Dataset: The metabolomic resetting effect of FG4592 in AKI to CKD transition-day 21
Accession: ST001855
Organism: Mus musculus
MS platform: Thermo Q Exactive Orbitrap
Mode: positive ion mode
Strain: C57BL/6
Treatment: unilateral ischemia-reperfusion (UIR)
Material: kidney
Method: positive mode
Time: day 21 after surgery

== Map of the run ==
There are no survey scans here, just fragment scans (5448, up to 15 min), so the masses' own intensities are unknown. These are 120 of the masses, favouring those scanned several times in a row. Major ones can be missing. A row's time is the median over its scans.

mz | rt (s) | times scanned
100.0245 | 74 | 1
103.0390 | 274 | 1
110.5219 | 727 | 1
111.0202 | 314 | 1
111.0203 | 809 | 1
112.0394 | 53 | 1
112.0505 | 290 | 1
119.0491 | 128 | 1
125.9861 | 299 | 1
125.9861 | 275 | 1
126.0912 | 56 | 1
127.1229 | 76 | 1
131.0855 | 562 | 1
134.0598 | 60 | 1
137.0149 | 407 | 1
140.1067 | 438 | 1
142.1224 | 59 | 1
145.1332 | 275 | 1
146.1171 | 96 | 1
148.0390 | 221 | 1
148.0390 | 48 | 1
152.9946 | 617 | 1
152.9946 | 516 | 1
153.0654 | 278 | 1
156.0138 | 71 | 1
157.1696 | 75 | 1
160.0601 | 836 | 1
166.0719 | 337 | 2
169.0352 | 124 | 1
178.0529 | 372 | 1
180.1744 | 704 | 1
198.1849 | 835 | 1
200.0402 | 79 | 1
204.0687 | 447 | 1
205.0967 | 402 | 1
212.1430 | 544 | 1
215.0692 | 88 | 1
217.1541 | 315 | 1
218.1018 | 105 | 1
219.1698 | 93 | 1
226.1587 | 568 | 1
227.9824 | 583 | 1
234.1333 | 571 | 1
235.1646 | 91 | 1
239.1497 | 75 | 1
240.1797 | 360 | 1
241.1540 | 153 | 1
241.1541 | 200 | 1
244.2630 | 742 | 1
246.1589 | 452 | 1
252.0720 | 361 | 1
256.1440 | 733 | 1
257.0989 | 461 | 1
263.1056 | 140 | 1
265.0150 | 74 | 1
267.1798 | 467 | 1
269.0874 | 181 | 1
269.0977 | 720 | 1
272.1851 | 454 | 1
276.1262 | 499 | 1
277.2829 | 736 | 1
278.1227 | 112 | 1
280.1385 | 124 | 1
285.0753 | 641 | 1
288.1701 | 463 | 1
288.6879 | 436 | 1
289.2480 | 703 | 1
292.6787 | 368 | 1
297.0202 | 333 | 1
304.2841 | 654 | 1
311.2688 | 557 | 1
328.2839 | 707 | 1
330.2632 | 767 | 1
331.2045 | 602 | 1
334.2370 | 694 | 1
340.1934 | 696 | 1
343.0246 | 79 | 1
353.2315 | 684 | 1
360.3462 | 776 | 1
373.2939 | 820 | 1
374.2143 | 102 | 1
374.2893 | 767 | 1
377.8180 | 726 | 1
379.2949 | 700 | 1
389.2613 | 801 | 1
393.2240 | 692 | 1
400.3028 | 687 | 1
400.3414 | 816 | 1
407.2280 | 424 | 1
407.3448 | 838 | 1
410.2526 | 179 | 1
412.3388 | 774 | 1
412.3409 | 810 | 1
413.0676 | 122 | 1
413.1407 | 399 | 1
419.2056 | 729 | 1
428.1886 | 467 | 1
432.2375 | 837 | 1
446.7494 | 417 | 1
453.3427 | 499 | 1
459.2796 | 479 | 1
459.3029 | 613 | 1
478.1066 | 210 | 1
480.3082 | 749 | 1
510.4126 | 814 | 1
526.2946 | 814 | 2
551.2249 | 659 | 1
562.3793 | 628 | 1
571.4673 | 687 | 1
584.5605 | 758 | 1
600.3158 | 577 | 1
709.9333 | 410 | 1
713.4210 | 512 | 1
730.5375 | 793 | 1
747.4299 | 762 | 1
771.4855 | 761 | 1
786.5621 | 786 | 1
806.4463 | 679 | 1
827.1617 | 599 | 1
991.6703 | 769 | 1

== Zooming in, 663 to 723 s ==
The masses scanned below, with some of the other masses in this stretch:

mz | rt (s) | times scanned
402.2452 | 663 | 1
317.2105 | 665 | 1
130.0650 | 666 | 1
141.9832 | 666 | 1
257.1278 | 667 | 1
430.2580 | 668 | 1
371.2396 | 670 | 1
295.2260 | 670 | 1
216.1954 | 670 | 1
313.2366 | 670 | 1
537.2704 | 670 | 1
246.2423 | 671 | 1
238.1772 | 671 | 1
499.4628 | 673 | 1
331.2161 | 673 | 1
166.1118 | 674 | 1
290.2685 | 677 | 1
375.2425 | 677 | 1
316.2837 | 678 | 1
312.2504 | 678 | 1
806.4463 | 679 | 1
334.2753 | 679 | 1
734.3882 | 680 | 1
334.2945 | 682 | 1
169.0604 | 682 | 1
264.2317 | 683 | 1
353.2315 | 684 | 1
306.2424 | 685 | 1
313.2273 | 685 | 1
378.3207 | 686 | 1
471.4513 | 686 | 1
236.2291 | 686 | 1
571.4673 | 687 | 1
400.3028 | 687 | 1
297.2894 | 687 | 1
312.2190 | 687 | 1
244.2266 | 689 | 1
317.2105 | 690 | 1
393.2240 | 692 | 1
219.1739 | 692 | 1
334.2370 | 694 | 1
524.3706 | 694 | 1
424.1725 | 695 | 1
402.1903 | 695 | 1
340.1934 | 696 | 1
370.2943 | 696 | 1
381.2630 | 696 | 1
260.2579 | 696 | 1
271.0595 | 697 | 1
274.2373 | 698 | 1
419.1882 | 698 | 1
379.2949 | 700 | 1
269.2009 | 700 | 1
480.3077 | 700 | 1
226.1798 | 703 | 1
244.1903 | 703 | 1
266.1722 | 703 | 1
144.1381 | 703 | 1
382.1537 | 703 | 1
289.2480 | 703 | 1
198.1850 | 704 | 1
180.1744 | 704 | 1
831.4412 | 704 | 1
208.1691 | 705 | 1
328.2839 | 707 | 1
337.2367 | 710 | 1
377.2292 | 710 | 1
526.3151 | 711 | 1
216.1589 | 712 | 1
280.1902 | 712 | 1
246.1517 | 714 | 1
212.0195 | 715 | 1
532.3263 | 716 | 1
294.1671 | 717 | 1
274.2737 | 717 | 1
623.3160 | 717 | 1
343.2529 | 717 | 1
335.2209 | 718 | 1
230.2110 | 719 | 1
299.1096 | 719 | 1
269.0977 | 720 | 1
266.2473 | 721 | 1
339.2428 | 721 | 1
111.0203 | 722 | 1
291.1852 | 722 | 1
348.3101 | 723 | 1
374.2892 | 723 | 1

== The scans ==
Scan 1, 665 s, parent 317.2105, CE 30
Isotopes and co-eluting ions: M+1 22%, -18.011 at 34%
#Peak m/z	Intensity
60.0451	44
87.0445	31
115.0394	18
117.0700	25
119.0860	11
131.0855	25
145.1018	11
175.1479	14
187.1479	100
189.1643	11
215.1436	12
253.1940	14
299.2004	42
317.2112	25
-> Composition C20H29O3+; not identified further.
Annotated peaks:
87.0445: C4H7O2+
115.0394: C5H7O3+
117.0700: C9H9+
119.0860: C9H11+
131.0855: C10H11+
145.1018: C11H13+
175.1479: C13H19+
187.1479: C14H19+
189.1643: C14H21+
215.1436: C15H19O+
299.2004: C20H27O2+ loss of H2O
317.2112: C20H29O3+ (precursor)

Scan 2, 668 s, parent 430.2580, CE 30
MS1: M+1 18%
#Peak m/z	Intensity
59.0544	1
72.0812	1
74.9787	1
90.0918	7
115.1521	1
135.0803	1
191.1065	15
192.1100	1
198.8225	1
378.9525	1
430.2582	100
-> Tentative composition C25H36NO5+.
Annotated peaks:
72.0812: C4H10N+
90.0918: C4H12NO+
135.0803: C9H11O+
191.1065: C12H15O2+
430.2582: C25H36NO5+ (precursor)

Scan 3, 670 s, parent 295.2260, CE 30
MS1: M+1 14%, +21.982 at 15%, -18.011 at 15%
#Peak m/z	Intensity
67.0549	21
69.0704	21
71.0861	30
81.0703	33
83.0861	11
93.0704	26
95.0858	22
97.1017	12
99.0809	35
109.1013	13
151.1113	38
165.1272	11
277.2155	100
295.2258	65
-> Composition C18H31O3+; not identified further.
Annotated peaks:
67.0549: C5H7+
69.0704: C5H9+
71.0861: C5H11+
81.0703: C6H9+
83.0861: C6H11+
93.0704: C7H9+
95.0858: C7H11+
97.1017: C7H13+
99.0809: C6H11O+
109.1013: C8H13+
151.1113: C10H15O+
165.1272: C11H17O+
295.2258: C18H31O3+ (precursor)

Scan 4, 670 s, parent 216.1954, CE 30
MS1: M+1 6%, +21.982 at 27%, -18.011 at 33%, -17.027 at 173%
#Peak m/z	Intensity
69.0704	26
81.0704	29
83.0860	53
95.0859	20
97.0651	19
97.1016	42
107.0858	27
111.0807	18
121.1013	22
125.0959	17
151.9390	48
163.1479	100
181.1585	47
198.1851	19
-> Composition C12H26NO2+; not identified further.
Annotated peaks:
69.0704: C5H9+
81.0704: C6H9+
83.0860: C6H11+
95.0859: C7H11+
97.0651: C6H9O+
97.1016: C7H13+
107.0858: C8H11+
111.0807: C7H11O+
121.1013: C9H13+
163.1479: C12H19+ loss of 2 H2O + NH3
181.1585: C12H21O+ loss of H2O + NH3
198.1851: C12H24NO+ loss of H2O

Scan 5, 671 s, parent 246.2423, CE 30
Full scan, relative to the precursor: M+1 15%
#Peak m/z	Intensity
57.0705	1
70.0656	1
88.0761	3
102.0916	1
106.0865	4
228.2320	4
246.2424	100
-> Composition C14H32NO2+; not identified further.
Annotated peaks:
57.0705: C4H9+
228.2320: C14H30NO+ loss of H2O
246.2424: C14H32NO2+ (precursor)

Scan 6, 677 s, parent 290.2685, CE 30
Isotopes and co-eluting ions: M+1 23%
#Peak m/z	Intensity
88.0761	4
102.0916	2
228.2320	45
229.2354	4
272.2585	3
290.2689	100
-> Likely formula C16H35NO3 ([M+H]+, ion C16H36NO3+).
Chance of each structure for C16H35NO3 [M+H]+:
N,N-bis(2-hydroxyethyl)dodecan-1-amine oxide, CCCCCCCCCCCC[N+]([O-])(CCO)CCO: 23%
2-[decyl-[2-(2-hydroxyethoxy)ethyl]amino]ethanol, CCCCCCCCCCN(CCO)CCOCCO: 21%
1-[bis(2-hydroxyethyl)amino]dodecan-2-ol, CCCCCCCCCCC(O)CN(CCO)CCO: 5%
not listed: 51%
Annotated peaks:
88.0761: C4H10NO+
102.0916: C5H12NO+
228.2320: C14H30NO+ loss of C2H6O2
272.2585: C16H34NO2+ loss of H2O
290.2689: C16H36NO3+ (precursor)

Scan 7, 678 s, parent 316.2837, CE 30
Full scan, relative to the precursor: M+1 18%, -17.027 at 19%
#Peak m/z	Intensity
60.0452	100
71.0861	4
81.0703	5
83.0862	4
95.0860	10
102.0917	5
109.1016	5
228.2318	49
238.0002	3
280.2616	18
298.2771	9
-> Composition C18H38NO3+; not identified further.
Annotated peaks:
60.0452: C2H6NO+
81.0703: C6H9+
95.0860: C7H11+
102.0917: C5H12NO+
109.1016: C8H13+
228.2318: C14H30NO+ loss of C4H8O2

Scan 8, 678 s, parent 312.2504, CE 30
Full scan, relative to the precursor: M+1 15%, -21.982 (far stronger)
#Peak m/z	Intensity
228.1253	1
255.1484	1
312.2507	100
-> Elutes with scan 6, and together they fit one molecule, C16H35NO3, as [M+H]+ there and [M+Na]+ here. So this ion is probably C16H35NNaO3+.

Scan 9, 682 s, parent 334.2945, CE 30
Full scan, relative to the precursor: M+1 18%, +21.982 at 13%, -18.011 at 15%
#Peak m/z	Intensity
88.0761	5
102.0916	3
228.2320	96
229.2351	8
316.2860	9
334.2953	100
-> Likely formula C18H39NO4 ([M+H]+, ion C18H40NO4+). Likely class: Organonitrogen compounds.
Chance of each structure for C18H39NO4 [M+H]+:
CCCCCCCCCCN(CCO)CCOCCOCCO (in silico): 17%
not listed: 83%
Annotated peaks:
88.0761: C4H10NO+
228.2320: C14H30NO+
316.2860: C18H38NO3+ loss of H2O
334.2953: C18H40NO4+ (precursor)

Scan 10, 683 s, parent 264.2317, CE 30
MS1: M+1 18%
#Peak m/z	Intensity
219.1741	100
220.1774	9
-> Composition C17H30NO+; not identified further. Likely class: Benzene and substituted derivatives.
Annotated peaks:
219.1741: C15H23O+ loss of C2H7N

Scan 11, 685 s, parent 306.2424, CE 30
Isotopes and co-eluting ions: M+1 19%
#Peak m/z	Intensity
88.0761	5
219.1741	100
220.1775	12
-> Composition C19H32NO2+; not identified further. Likely class: Benzene and substituted derivatives.
Annotated peaks:
88.0761: C4H10NO+
219.1741: C15H23O+ loss of C4H9NO

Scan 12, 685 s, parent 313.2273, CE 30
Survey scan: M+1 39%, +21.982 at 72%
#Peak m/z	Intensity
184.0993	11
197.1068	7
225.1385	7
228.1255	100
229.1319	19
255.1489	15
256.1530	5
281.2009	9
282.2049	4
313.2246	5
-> Likely formula C20H28N2O ([M+H]+, ion C20H29N2O+).
Annotated peaks:
184.0993: C12H12N2+•
197.1068: C13H13N2+
225.1385: C15H17N2+ loss of C5H12O
228.1255: C14H16N2O+•
255.1489: C16H19N2O+ loss of C4H10
281.2009: C19H25N2+ loss of CH4O
313.2246: C20H29N2O+ (precursor)

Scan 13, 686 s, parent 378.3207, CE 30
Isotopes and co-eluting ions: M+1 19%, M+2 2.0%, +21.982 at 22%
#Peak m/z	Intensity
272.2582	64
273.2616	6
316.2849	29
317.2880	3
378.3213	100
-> Composition C20H44NO5+; not identified further. Likely class: Organonitrogen compounds.
Annotated peaks:
272.2582: C16H34NO2+
316.2849: C18H38NO3+ loss of C2H6O2
378.3213: C20H44NO5+ (precursor)

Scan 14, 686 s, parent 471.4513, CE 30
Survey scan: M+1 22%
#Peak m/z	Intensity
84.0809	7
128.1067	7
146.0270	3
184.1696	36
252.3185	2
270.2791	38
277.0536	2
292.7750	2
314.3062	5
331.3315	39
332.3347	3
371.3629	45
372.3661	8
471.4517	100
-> Likely formula C28H58N2O3 ([M+H]+, ion C28H59N2O3+).
Annotated peaks:
84.0809: C5H10N+
128.1067: C7H14NO+
184.1696: C11H22NO+
270.2791: C17H36NO+
314.3062: C19H40NO2+
331.3315: C19H43N2O2+
371.3629: C22H47N2O2+
471.4517: C28H59N2O3+ (precursor)

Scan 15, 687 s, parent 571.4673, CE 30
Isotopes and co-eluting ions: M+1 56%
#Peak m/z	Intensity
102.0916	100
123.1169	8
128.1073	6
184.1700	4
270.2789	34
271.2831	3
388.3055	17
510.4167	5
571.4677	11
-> Tentative composition C32H63N2O6+.
Annotated peaks:
102.0916: C5H12NO+
123.1169: C9H15+
128.1073: C7H14NO+
270.2789: C17H36NO+
388.3055: C21H42NO5+
510.4167: C30H56NO5+ loss of C2H7NO
571.4677: C32H63N2O6+ (precursor)

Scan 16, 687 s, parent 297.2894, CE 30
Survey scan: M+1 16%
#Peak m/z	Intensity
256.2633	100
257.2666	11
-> Tentative composition C18H37N2O+.
Annotated peaks:
256.2633: C16H34NO+ loss of C2H3N

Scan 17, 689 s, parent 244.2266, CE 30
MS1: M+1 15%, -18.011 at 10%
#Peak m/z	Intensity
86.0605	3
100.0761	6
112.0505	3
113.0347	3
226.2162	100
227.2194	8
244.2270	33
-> Likely formula C14H29NO2 ([M+H]+, ion C14H30NO2+).
Annotated peaks:
100.0761: C5H10NO+
226.2162: C14H28NO+ loss of H2O
244.2270: C14H30NO2+ (precursor)

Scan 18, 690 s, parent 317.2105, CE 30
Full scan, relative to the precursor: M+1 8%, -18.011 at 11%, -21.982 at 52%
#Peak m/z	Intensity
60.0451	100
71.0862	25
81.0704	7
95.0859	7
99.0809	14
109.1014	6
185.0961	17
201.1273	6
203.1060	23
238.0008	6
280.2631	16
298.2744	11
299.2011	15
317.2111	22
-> Tentative composition C20H29O3+.

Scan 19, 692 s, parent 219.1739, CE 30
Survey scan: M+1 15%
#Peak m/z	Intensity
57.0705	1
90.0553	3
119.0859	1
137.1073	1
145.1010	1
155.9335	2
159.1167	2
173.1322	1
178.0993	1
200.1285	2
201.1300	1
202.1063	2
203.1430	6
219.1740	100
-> Composition C15H23O+; not identified further.
Chance of each structure for C15H22O [M+H]+:
Solavetivone, C=C(C)C1CCC2(C1)C(C)=CC(=O)CC2C: 11%
not listed: 89%
Annotated peaks:
57.0705: C4H9+
119.0859: C9H11+
145.1010: C11H13+ loss of C4H10O
159.1167: C12H15+ loss of C3H8O
173.1322: C13H17+ loss of C2H6O
203.1430: C14H19O+ loss of CH4
219.1740: C15H23O+ (precursor)

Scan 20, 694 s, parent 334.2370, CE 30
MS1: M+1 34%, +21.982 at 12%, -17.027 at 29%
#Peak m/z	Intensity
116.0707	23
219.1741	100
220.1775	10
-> Likely formula C20H31NO3 ([M+H]+, ion C20H32NO3+). Likely class: Carboxylic acids and derivatives.
Chance of each structure for C20H31NO3 [M+H]+:
CC(C)(C)c1cc(CN2CCCC2C(=O)O)cc(C(C)(C)C)c1O (in silico): 22%
not listed: 78%
Annotated peaks:
116.0707: C5H10NO2+
219.1741: C15H23O+

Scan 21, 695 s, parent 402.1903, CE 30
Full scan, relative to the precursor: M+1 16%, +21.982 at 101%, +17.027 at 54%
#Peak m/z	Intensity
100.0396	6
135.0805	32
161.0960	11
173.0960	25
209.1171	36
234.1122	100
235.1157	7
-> Likely formula C22H27NO6 ([M+H]+, ion C22H28NO6+). Likely class: Benzene and substituted derivatives.
Chance of each structure for C22H27NO6 [M+H]+:
CC(C)(c1ccc(OCC(O)CO)cc1)c1ccc(OCC2CNC(=O)O2)cc1 (in silico): 22%
not listed: 78%
Annotated peaks:
100.0396: C4H6NO2+
135.0805: C9H11O+
161.0960: C11H13O+
173.0960: C12H13O+
209.1171: C12H17O3+
234.1122: C13H16NO3+

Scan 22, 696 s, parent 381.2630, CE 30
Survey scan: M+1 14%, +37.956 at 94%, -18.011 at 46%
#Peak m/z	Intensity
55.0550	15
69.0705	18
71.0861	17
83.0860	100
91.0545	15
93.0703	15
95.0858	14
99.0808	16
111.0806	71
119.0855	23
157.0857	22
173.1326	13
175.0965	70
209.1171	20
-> Composition C22H37O5+; not identified further.
Annotated peaks:
55.0550: C4H7+
69.0705: C5H9+
71.0861: C5H11+
83.0860: C6H11+
91.0545: C7H7+
93.0703: C7H9+
95.0858: C7H11+
99.0808: C6H11O+
111.0806: C7H11O+
119.0855: C9H11+
157.0857: C8H13O3+
173.1326: C13H17+
175.0965: C8H15O4+
209.1171: C12H17O3+

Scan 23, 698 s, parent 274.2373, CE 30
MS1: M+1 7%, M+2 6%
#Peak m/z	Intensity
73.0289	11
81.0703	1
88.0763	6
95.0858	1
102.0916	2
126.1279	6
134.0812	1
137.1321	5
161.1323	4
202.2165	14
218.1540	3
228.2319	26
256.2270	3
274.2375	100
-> Composition C15H32NO3+; not identified further.
Annotated peaks:
73.0289: C3H5O2+
81.0703: C6H9+
88.0763: C4H10NO+
95.0858: C7H11+
102.0916: C5H12NO+
126.1279: C8H16N+
134.0812: C5H12NO3+
137.1321: C10H17+
161.1323: C12H17+
202.2165: C12H28NO+ loss of C3H4O2
228.2319: C14H30NO+ loss of CH2O2
256.2270: C15H30NO2+ loss of H2O
274.2375: C15H32NO3+ (precursor)

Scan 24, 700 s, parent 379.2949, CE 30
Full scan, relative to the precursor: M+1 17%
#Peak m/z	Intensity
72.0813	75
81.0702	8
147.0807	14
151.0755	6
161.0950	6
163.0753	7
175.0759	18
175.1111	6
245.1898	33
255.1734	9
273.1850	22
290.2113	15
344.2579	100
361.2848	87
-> Likely formula C22H38N2O3 ([M+H]+, ion C22H39N2O3+).
Annotated peaks:
72.0813: C4H10N+
81.0702: C6H9+
147.0807: C10H11O+
151.0755: C9H11O2+
163.0753: C10H11O2+
175.0759: C11H11O2+
175.1111: C12H15O+
245.1898: C17H25O+
290.2113: C18H28NO2+ loss of C4H11NO
344.2579: C22H34NO2+ loss of H2O + NH3
361.2848: C22H37N2O2+ loss of H2O

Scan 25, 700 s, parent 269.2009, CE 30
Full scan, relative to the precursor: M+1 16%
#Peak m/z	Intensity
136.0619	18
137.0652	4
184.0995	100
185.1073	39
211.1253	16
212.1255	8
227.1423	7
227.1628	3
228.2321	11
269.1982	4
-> Tentative composition C18H25N2+. The call may need more than this one scan.
Chance of each structure for C18H24N2 [M+H]+:
6PPD, CC(C)CC(C)Nc1ccc(Nc2ccccc2)cc1: 39%
N-(4-Methylpentan-2-yl)-N-phenylbenzene-1,4-diamine, CC(C)CC(C)N(c1ccccc1)c1ccc(N)cc1: 9%
4-N-(3-methylpentan-2-yl)-1-N-phenylbenzene-1,4-diamine, CCC(C)C(C)Nc1ccc(Nc2ccccc2)cc1: 4%
not listed: 48%
Annotated peaks:
184.0995: C12H12N2+•
185.1073: C12H13N2+ loss of C6H12

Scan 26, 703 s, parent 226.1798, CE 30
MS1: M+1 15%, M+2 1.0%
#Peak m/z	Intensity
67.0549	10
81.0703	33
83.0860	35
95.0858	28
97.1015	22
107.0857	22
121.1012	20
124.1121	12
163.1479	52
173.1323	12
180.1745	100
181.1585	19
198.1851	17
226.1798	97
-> Composition C13H24NO2+; not identified further.
Annotated peaks:
67.0549: C5H7+
81.0703: C6H9+
83.0860: C6H11+
95.0858: C7H11+
97.1015: C7H13+
107.0857: C8H11+
121.1012: C9H13+
124.1121: C8H14N+
163.1479: C12H19+ loss of CH5NO2
173.1323: C13H17+ loss of 2 H2O + NH3
180.1745: C12H22N+ loss of CH2O2
181.1585: C12H21O+ loss of CH3NO
198.1851: C12H24NO+ loss of CO
226.1798: C13H24NO2+ (precursor)

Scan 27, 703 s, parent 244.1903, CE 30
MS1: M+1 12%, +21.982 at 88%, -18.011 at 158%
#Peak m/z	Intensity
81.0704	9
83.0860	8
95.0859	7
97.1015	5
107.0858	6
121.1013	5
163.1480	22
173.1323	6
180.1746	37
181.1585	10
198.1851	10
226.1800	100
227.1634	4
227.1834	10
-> Likely formula C13H25NO3 ([M+H]+, ion C13H26NO3+). Likely class: Fatty Acyls.
Chance of each structure for C13H25NO3 [M+H]+:
13-amino-13-oxotridecanoic acid, NC(=O)CCCCCCCCCCCC(=O)O (in silico): 21%
not listed: 79%
Annotated peaks:
81.0704: C6H9+
83.0860: C6H11+
95.0859: C7H11+
97.1015: C7H13+
107.0858: C8H11+
121.1013: C9H13+
163.1480: C12H19+
173.1323: C13H17+
180.1746: C12H22N+ loss of CH2O2 + H2O
181.1585: C12H21O+ loss of CH5NO2
198.1851: C12H24NO+ loss of CH2O2
226.1800: C13H24NO2+ loss of H2O

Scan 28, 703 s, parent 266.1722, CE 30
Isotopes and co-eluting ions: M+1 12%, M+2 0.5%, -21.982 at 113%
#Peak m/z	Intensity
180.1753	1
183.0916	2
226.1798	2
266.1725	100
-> Comes out with scan 27, and the two masses fit one molecule, C13H25NO3, as [M+H]+ there and [M+Na]+ here. The ion is then C13H25NNaO3+.
Annotated peaks:
180.1753: C12H22N+ loss of CH3NaO3
226.1798: C13H24NO2+ loss of HNaO
266.1725: C13H25NNaO3+ (precursor)

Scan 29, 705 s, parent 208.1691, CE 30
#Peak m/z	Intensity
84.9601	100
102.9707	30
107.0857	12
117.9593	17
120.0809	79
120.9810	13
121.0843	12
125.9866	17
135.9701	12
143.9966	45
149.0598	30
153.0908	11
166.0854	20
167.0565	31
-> Composition C13H22NO+; not identified further. Another ion of the same compound would help confirm this. Much of the strong signal is not assigned to this ion. The spectrum may be mixed.

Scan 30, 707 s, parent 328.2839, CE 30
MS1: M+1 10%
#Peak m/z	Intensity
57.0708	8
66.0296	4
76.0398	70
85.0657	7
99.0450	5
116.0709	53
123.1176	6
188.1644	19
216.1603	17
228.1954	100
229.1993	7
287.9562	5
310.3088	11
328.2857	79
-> C19H38NO3+ fits the precursor's mass; [M+H]+ of C19H37NO3. Structure not assigned.
Annotated peaks:
57.0708: C4H9+
76.0398: C2H6NO2+
85.0657: C5H9O+
99.0450: C5H7O2+
116.0709: C5H10NO2+
123.1176: C9H15+
188.1644: C10H22NO2+
216.1603: C11H22NO3+
228.1954: C13H26NO2+
328.2857: C19H38NO3+ (precursor)

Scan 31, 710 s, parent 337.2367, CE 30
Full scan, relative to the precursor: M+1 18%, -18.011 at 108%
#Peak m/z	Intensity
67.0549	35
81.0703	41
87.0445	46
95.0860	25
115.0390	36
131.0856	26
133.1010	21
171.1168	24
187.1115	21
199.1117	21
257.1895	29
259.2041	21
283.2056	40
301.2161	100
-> Composition C20H33O4+; not identified further.
Annotated peaks:
67.0549: C5H7+
81.0703: C6H9+
87.0445: C4H7O2+
95.0860: C7H11+
115.0390: C5H7O3+
131.0856: C10H11+
133.1010: C10H13+
171.1168: C13H15+
257.1895: C18H25O+
283.2056: C20H27O+ loss of 3 H2O
301.2161: C20H29O2+ loss of 2 H2O

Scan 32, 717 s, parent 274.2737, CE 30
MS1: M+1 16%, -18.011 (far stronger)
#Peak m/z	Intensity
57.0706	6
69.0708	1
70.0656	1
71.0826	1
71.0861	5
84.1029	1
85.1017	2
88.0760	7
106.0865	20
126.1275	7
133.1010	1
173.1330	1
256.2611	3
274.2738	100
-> Composition C16H36NO2+; not identified further. Likely class: Fatty Acyls.
Annotated peaks:
57.0706: C4H9+
71.0861: C5H11+
85.1017: C6H13+
274.2738: C16H36NO2+ (precursor)

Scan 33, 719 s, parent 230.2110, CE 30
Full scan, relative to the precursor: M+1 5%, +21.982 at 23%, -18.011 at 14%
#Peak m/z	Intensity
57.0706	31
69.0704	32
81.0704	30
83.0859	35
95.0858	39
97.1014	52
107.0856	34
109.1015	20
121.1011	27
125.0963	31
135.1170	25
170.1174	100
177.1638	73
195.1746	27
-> Likely formula C13H27NO2 ([M+H]+, ion C13H28NO2+). Likely class: Fatty Acyls.
Chance of each structure for C13H27NO2 [M+H]+:
NC(=O)CCCCCCCCCCCCO (in silico): 7%
13-amino-tridecanoic acid, NCCCCCCCCCCCCC(=O)O: 5%
12-aminotridecanoic acid, CC(N)CCCCCCCCCCC(=O)O: 5%
not listed: 83%
Annotated peaks:
57.0706: C4H9+
69.0704: C5H9+
81.0704: C6H9+
83.0859: C6H11+
95.0858: C7H11+
97.1014: C7H13+
107.0856: C8H11+
109.1015: C8H13+
121.1011: C9H13+
125.0963: C8H13O+
135.1170: C10H15+
177.1638: C13H21+ loss of 2 H2O + NH3
195.1746: C13H23O+ loss of H2O + NH3

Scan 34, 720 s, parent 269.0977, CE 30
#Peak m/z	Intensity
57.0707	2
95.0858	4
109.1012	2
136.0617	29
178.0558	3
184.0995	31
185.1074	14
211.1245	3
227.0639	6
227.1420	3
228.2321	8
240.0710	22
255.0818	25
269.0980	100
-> By mass alone: 136.0617 C5H6N5+, 109.1012 C8H13+, 95.0858 C7H11+. Often a marker: 136.0617 (protonated adenine); isomers are possible. No formula scored well. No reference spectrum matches.

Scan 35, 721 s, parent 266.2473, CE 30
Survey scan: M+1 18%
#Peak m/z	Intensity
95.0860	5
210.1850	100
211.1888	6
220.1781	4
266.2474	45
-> Composition C17H32NO+; not identified further.
Annotated peaks:
95.0860: C7H11+
210.1850: C13H24NO+ loss of C4H8
266.2474: C17H32NO+ (precursor)

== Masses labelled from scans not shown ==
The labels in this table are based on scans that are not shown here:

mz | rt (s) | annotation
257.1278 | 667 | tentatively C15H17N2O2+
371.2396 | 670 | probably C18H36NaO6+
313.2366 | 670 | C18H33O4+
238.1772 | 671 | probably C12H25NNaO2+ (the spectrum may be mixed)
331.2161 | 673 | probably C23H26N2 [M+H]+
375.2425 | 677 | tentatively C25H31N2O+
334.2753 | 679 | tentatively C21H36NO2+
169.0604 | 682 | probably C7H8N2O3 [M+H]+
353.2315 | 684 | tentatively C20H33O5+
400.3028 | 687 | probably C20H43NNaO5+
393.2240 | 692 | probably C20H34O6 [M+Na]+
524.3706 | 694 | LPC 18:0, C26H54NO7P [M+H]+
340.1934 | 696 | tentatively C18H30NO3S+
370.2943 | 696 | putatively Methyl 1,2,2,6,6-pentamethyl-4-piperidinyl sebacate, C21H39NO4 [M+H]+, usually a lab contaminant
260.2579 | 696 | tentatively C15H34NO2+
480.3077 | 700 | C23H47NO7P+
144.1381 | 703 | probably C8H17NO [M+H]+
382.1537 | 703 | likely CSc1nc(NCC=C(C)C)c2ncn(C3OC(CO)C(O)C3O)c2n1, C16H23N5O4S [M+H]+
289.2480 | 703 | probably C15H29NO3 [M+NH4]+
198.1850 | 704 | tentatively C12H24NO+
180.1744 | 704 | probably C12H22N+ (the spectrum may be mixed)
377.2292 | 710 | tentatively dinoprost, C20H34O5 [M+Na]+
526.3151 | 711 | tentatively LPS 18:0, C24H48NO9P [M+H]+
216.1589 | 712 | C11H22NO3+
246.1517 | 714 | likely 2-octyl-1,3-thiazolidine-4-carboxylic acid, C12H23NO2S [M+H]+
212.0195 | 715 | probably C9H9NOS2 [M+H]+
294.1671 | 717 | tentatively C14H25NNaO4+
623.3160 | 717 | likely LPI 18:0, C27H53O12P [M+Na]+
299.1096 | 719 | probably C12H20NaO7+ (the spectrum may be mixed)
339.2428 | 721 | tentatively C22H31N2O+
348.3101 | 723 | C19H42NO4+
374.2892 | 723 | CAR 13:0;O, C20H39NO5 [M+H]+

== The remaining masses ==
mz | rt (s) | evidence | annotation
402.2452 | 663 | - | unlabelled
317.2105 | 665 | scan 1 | C20H29O3+
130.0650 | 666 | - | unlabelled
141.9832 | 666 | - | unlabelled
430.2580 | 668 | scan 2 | tentatively C25H36NO5+
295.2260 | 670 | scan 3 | C18H31O3+
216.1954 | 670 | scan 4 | C12H26NO2+
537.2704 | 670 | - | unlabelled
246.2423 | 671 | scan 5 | C14H32NO2+
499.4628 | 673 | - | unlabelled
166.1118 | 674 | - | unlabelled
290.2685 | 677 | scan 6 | probably C16H35NO3 [M+H]+
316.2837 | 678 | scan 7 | C18H38NO3+
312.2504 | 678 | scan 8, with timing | probably [M+Na]+ of the molecule that gives 290.2685 (C16H35NO3)
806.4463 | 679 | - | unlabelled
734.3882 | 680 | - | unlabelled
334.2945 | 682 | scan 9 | probably C18H39NO4 [M+H]+
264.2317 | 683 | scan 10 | C17H30NO+
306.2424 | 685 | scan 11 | C19H32NO2+
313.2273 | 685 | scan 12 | probably C20H28N2O [M+H]+
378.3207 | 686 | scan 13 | C20H44NO5+
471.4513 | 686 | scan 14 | probably C28H58N2O3 [M+H]+
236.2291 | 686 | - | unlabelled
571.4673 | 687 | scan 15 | tentatively C32H63N2O6+
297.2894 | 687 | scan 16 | tentatively C18H37N2O+
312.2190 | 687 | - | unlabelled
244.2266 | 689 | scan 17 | probably C14H29NO2 [M+H]+
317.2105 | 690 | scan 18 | tentatively C20H29O3+
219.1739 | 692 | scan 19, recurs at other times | C15H23O+ (perhaps background, or a peak's tail)
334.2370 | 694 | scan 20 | probably C20H31NO3 [M+H]+
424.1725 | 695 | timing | probably [M+Na]+ of the molecule that gives 402.1903 (C22H27NO6)
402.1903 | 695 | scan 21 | probably C22H27NO6 [M+H]+
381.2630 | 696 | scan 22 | C22H37O5+
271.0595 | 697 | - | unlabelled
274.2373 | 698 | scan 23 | C15H32NO3+
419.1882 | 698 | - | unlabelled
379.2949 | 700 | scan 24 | probably C22H38N2O3 [M+H]+
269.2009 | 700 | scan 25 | tentatively C18H25N2+
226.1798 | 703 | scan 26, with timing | probably [M+H-H2O]+ of the molecule that gives 244.1903 (C13H25NO3)
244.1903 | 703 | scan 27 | probably C13H25NO3 [M+H]+
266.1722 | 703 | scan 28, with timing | probably [M+Na]+ of the molecule that gives 244.1903 (C13H25NO3)
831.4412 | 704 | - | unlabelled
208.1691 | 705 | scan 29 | probably C13H22NO+ (the spectrum may be mixed)
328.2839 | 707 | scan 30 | probably C19H37NO3 [M+H]+
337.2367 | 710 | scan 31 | C20H33O4+
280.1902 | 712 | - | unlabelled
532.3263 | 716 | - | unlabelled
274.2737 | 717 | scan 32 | C16H36NO2+
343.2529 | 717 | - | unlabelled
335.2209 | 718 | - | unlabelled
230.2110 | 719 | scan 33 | probably C13H27NO2 [M+H]+
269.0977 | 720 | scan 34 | unlabelled
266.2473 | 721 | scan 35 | C17H32NO+
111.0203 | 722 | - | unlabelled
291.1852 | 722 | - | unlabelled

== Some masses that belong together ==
- At 677 s, 2 masses probably come from one molecule, C16H35NO3: 290.2685 [M+H]+ and 312.2504 [M+Na]+.
- At 695 s, 2 masses probably come from one molecule, C22H27NO6: 402.1903 [M+H]+ and 424.1725 [M+Na]+.
- At 703 s, 3 masses probably come from one molecule, C13H25NO3: 244.1903 [M+H]+, 266.1722 [M+Na]+ and 226.1798 [M+H-H2O]+.